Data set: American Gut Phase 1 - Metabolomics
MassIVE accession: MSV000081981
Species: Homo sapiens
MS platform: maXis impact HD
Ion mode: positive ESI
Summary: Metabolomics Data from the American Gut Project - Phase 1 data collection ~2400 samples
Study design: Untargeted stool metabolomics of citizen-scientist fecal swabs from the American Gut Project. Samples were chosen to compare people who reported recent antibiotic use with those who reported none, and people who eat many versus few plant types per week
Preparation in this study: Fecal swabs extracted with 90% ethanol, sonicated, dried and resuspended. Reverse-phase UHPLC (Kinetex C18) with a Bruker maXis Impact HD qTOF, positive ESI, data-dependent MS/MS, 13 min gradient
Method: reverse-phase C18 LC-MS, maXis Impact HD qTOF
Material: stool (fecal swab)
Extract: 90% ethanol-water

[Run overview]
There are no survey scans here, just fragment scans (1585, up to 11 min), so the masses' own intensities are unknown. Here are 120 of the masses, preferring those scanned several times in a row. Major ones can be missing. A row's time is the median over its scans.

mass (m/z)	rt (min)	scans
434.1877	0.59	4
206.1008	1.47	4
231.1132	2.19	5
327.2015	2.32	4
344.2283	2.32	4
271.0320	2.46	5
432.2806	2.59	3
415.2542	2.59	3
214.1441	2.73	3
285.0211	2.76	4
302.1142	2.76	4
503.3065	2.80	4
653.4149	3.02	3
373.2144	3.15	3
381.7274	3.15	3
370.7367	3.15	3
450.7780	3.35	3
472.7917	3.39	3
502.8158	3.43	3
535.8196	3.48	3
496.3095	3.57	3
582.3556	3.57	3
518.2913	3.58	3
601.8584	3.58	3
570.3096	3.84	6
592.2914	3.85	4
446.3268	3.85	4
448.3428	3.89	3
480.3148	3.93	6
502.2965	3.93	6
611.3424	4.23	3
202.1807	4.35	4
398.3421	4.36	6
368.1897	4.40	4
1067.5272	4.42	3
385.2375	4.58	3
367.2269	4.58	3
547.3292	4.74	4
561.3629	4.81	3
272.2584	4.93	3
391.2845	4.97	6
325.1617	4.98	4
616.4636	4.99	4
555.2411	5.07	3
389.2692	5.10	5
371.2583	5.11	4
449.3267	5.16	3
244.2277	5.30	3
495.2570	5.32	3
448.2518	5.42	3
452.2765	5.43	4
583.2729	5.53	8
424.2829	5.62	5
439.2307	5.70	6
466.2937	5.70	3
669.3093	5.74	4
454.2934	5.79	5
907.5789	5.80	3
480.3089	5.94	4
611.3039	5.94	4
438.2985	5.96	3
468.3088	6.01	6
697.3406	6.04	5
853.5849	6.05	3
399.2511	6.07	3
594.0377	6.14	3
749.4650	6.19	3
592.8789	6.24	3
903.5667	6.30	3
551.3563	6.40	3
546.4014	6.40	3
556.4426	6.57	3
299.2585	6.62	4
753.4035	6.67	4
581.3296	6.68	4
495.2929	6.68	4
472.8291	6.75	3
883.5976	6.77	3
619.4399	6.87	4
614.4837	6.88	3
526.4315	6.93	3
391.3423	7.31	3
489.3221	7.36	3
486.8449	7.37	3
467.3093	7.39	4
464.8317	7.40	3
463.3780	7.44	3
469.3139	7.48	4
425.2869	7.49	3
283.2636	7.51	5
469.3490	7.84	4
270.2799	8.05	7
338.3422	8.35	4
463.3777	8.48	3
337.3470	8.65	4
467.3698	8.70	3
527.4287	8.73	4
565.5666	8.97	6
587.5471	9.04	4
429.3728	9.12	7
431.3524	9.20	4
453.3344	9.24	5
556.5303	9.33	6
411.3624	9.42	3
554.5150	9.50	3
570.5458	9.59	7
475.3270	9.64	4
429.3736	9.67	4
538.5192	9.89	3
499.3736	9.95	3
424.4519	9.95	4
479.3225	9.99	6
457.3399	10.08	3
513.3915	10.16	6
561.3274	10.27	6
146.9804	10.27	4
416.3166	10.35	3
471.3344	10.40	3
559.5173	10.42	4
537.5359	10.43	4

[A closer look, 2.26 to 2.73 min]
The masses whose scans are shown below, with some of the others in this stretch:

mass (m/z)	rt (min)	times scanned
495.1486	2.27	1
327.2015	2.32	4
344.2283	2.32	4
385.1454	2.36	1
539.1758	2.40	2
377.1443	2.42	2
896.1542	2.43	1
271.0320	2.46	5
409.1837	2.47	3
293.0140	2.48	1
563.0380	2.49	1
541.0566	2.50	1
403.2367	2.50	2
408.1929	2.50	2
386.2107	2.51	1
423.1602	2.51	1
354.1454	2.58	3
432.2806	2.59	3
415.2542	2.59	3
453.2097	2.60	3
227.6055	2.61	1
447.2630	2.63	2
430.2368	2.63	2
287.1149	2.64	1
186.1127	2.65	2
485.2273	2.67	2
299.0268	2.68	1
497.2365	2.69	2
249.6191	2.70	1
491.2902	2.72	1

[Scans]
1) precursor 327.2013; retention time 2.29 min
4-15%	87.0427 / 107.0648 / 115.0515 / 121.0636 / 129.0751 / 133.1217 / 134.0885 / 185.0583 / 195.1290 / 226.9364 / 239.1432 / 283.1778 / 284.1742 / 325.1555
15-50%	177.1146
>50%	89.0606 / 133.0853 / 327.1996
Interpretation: The ion is C14H31O8+. This scan alone may not settle the call.

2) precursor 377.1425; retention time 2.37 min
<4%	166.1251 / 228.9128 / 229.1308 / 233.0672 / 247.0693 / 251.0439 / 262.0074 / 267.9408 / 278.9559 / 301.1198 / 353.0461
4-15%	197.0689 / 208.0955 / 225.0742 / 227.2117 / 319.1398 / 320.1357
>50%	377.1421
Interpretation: Best ion formula, uncertain: C14H26NaO10+. This scan alone may not settle the call.

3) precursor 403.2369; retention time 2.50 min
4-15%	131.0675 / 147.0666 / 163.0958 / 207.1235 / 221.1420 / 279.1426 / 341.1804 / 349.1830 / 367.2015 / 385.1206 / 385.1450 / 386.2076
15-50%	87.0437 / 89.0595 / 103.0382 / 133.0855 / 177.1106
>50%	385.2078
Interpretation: Probably not a sample metabolite as such: magnesium adduct ion, MgC14H36N4O6Na+.

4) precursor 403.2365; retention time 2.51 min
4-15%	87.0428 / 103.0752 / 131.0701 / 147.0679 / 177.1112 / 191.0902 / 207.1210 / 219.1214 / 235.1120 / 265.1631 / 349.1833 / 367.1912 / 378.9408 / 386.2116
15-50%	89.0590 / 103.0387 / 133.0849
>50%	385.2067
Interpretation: Probably not a sample metabolite as such: magnesium adduct ion, MgC14H36N4O6Na+.

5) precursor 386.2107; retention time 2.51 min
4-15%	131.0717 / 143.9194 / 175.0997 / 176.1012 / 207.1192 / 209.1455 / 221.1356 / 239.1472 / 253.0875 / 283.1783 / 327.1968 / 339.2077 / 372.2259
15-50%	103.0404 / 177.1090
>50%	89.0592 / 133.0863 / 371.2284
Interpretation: Probably not a sample metabolite as such: magnesium adduct ion, MgC13H34N2O9+. This scan alone may not settle the call.

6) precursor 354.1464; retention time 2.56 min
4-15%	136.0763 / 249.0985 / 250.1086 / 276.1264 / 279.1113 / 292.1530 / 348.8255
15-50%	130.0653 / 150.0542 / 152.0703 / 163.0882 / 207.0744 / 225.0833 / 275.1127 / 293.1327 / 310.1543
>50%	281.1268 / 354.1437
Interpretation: Best ion formula, uncertain: C19H20N3O4+. This scan alone may not settle the call.

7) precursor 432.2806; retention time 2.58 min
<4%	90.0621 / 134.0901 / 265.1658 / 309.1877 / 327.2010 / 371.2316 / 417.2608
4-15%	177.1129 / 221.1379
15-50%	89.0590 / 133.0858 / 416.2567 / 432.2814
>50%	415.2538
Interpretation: [M+NH4]+ of C18H38O10, probably Nonaethylene glycol, OCCOCCOCCOCCOCCOCCOCCOCCOCCO.
Chance of each structure for C18H38O10 [M+NH4]+: 0.87 Nonaethylene glycol, OCCOCCOCCOCCOCCOCCOCCOCCOCCO; 0.13 something else
Peaks: 432.2814 C18H42NO10+ precursor; 415.2538 C18H39O10+; 221.1379 C10H21O5+ (*CCOCCOCCOCCOCCO); 177.1129 C8H17O4+ (*CCOCCOCCOCCO); 133.0858 C6H13O3+ (*CCOCCOCCO); 89.0590 C4H9O2+ (*CCOCCO)

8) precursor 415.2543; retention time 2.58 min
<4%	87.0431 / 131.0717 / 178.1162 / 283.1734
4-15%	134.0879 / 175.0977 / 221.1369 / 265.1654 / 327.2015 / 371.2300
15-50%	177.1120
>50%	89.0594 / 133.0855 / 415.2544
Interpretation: Elutes with scan 7, and the two masses fit one molecule, C18H38O10, as [M+NH4]+ there and [M+H]+ here. [M+H]+ of Nonaethylene glycol (C18H38O10); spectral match. OCCOCCOCCOCCOCCOCCOCCOCCOCCO. Belongs to Organic oxygen compounds > Organooxygen compounds.
Peaks: 415.2544 C18H39O10+ precursor; 327.2015 C14H31O8+ (*OCCOCCOCCOCCOCCOCCOCCO); 283.1734 C12H27O7+ (*OCCOCCOCCOCCOCCOCCO); 265.1654 C12H25O6+ (*CCOCCOCCOCCOCCOCCO); 221.1369 C10H21O5+ (*CCOCCOCCOCCOCCO); 177.1120 C8H17O4+ (*CCOCCOCCOCCO); 133.0855 C6H13O3+ (*CCOCCOCCO); 89.0594 C4H9O2+ (*CCOCCO); 87.0431 C4H7O2+

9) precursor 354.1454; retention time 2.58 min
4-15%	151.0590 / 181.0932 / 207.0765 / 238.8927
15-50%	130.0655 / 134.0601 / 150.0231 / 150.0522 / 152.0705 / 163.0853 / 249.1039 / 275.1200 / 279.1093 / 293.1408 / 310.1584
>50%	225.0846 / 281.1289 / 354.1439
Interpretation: Best ion formula, uncertain: C19H20N3O4+. This scan alone may not settle the call.

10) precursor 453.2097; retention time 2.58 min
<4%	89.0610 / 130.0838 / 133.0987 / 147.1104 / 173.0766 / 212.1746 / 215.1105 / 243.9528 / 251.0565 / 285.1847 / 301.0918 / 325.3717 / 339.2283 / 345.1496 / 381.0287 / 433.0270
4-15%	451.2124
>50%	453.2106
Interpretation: Appears at about the same time as scan 7, and together they fit one molecule, C18H38O10, as [M+NH4]+ there and [M+K]+ here. So this ion is probably C18H38KO10+.

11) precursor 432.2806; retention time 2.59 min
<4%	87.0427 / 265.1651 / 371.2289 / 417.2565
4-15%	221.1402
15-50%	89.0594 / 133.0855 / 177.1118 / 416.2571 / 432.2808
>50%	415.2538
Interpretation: [M+NH4]+ of C18H38O10, probably Nonaethylene glycol, OCCOCCOCCOCCOCCOCCOCCOCCOCCO. Class: Organooxygen compounds.
Chance of each structure for C18H38O10 [M+NH4]+: 0.87 Nonaethylene glycol, OCCOCCOCCOCCOCCOCCOCCOCCOCCO; 0.13 something else
Peaks: 432.2808 C18H42NO10+ precursor; 415.2538 C18H39O10+; 177.1118 C8H17O4+ (*CCOCCOCCOCCO); 133.0855 C6H13O3+ (*CCOCCOCCO); 89.0594 C4H9O2+ (*CCOCCO)

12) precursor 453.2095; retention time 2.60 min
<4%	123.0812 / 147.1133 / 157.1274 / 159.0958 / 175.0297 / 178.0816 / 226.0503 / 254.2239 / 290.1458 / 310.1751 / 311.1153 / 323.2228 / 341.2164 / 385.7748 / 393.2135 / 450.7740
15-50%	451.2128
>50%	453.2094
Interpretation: Appears at about the same time as scan 7, and together they fit one molecule, C18H38O10, as [M+NH4]+ there and [M+K]+ here. That would make the ion C18H38KO10+.

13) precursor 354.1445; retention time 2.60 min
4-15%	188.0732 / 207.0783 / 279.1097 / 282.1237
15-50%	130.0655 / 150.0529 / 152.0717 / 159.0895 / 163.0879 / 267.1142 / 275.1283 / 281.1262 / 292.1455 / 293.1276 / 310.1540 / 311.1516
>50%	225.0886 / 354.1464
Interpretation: Best ion formula, uncertain: C19H20N3O4+.
Chance of each structure for C19H19N3O4 [M+H]+: 0.14 Cc1nc(C2CC2)oc1C(=O)NC(Cc1c[nH]c2ccccc12)C(=O)O; 0.86 something else
Peaks: 354.1464 C19H20N3O4+ precursor; 310.1540 C18H20N3O2+; 293.1276 C18H17N2O2+; 292.1455 C18H18N3O+; 282.1237 C16H16N3O2+; 281.1262 C17H17N2O2+; 225.0886 C13H11N3O+•; 207.0783 C13H9N3+•; 130.0655 C9H8N+

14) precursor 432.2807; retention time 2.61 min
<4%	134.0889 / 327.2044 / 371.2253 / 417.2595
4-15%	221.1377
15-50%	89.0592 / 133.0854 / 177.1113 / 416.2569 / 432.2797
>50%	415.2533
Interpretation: [M+NH4]+ of C18H38O10, probably Nonaethylene glycol, OCCOCCOCCOCCOCCOCCOCCOCCOCCO. Class: Organooxygen compounds.
Chance of each structure for C18H38O10 [M+NH4]+: 0.87 Nonaethylene glycol, OCCOCCOCCOCCOCCOCCOCCOCCOCCO; 0.13 something else
Peaks: 432.2797 C18H42NO10+ precursor; 415.2533 C18H39O10+; 221.1377 C10H21O5+ (*CCOCCOCCOCCOCCO); 177.1113 C8H17O4+ (*CCOCCOCCOCCO); 133.0854 C6H13O3+ (*CCOCCOCCO); 89.0592 C4H9O2+ (*CCOCCO)

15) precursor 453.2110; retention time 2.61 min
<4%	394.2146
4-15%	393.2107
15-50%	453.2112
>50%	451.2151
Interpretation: Appears at about the same time as scan 7, and together they fit one molecule, C18H38O10, as [M+NH4]+ there and [M+K]+ here. That would make the ion C18H38KO10+.

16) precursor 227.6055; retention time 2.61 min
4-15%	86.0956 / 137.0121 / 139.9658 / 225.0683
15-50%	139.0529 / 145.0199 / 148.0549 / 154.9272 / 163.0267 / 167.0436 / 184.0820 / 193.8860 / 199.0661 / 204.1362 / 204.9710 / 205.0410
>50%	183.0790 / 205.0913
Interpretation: No confident match or formula.

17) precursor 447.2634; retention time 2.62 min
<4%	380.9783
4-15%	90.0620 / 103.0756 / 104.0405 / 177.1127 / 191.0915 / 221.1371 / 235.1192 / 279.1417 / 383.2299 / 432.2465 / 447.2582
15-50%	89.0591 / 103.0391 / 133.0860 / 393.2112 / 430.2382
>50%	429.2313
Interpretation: Low-mass fragments fit 133.0860 C6H13O3+, 103.0391 C4H7O3+, 89.0591 C4H9O2+.

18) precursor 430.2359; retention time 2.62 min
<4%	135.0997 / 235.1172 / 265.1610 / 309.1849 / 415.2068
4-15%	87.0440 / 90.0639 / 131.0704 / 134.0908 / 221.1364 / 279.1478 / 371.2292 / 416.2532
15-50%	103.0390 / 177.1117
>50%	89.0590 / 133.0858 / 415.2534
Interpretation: Low-mass fragments fit 131.0704 C6H11O3+, 103.0390 C4H7O3+, 89.0590 C4H9O2+, 87.0440 C4H7O2+.

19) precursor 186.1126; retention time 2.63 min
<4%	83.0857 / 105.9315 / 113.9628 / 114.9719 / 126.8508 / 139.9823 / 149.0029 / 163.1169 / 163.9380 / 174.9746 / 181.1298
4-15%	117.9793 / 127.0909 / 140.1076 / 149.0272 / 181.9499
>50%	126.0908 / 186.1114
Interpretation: The ion is C9H16NO3+. This scan alone may not settle the call.
Peaks: 186.1114 C9H16NO3+ precursor; 140.1076 C8H14NO+; 126.0908 C7H12NO+; 83.0857 C6H11+

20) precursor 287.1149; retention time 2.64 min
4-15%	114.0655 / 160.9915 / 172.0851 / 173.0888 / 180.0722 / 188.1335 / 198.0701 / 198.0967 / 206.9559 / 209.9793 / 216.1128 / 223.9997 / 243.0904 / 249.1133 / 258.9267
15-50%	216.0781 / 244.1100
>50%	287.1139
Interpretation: Best ion formula, uncertain: C14H15N4O3+.

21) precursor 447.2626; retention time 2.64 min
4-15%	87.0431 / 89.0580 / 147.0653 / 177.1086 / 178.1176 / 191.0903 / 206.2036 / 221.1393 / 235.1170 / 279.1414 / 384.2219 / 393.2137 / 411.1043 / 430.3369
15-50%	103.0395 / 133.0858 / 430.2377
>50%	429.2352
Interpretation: Low-mass fragments fit 103.0395 C4H7O3+, 87.0431 C4H7O2+.

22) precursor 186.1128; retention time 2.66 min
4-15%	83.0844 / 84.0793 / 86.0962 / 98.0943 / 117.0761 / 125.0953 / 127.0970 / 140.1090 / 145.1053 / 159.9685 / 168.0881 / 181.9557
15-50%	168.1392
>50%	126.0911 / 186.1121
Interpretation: C9H16NO3+; most likely C9H15NO3 as [M+H]+. No structure assigned.
Peaks: 186.1121 C9H16NO3+ precursor; 126.0911 C7H12NO+; 125.0953 C8H13O+; 86.0962 C5H12N+; 83.0844 C6H11+

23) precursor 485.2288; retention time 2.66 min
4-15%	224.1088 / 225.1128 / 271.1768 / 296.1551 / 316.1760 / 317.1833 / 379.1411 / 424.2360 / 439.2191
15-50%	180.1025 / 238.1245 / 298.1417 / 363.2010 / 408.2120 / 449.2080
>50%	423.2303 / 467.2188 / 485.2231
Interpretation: Neutral losses: H2O to 467.2188, 2 H2O to 449.2080.

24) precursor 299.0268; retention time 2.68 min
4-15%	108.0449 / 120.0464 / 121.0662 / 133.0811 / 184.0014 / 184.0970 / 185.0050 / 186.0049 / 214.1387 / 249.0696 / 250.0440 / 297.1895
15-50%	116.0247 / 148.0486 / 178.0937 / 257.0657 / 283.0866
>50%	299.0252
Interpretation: Best ion formula, uncertain: C10H11N4O3S2+. This scan alone may not settle the call.

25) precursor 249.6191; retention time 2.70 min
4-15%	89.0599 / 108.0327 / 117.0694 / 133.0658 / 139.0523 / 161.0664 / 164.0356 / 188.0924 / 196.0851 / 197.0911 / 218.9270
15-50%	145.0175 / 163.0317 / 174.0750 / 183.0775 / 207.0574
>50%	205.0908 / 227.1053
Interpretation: No confident match or formula.

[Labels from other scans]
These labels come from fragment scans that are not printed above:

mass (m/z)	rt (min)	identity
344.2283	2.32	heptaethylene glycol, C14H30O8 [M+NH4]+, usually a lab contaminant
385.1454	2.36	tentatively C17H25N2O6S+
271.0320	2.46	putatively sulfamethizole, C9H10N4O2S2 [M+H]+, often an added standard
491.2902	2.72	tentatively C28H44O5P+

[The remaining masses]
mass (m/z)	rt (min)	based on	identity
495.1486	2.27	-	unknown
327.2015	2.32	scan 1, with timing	probably [M+H]+ of the molecule that gives 344.2283 (heptaethylene glycol), usually a lab contaminant
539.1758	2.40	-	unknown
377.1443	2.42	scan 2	tentatively C14H26NaO10+
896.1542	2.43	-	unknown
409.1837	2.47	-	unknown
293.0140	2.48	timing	probably [M+Na]+ of the molecule that gives 271.0320 (putatively sulfamethizole), often an added standard
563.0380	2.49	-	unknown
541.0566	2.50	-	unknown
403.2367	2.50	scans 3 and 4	probably a magnesium adduct ion
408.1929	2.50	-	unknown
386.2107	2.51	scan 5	probably a magnesium adduct ion
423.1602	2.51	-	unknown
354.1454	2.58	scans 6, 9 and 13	tentatively C19H20N3O4+
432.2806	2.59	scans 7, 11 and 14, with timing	probably [M+NH4]+ of the molecule that gives 415.2542 (putatively Nonaethylene glycol), usually a lab contaminant
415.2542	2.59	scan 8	putatively Nonaethylene glycol, C18H38O10 [M+H]+, usually a lab contaminant
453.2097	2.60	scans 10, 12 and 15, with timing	probably [M+K]+ of the molecule that gives 415.2542 (putatively Nonaethylene glycol), usually a lab contaminant
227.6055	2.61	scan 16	unknown
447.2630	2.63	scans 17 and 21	unknown
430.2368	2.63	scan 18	unknown
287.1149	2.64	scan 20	tentatively C14H15N4O3+
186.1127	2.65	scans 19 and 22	probably C9H15NO3 [M+H]+
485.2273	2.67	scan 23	unknown
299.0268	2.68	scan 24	tentatively C10H11N4O3S2+
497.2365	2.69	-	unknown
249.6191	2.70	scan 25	unknown

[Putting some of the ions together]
- At 2.32 min, 2 masses probably come from one molecule, heptaethylene glycol (C14H30O8), usually a lab contaminant: 344.2283 [M+NH4]+ and 327.2015 [M+H]+.
- At 2.46 min, 2 masses probably come from one molecule, putatively sulfamethizole (C9H10N4O2S2), often an added standard: 271.0320 [M+H]+ and 293.0140 [M+Na]+.
- At 2.59 min, 3 masses probably come from one molecule, putatively Nonaethylene glycol (C18H38O10), usually a lab contaminant: 415.2542 [M+H]+, 432.2806 [M+NH4]+ and 453.2097 [M+K]+.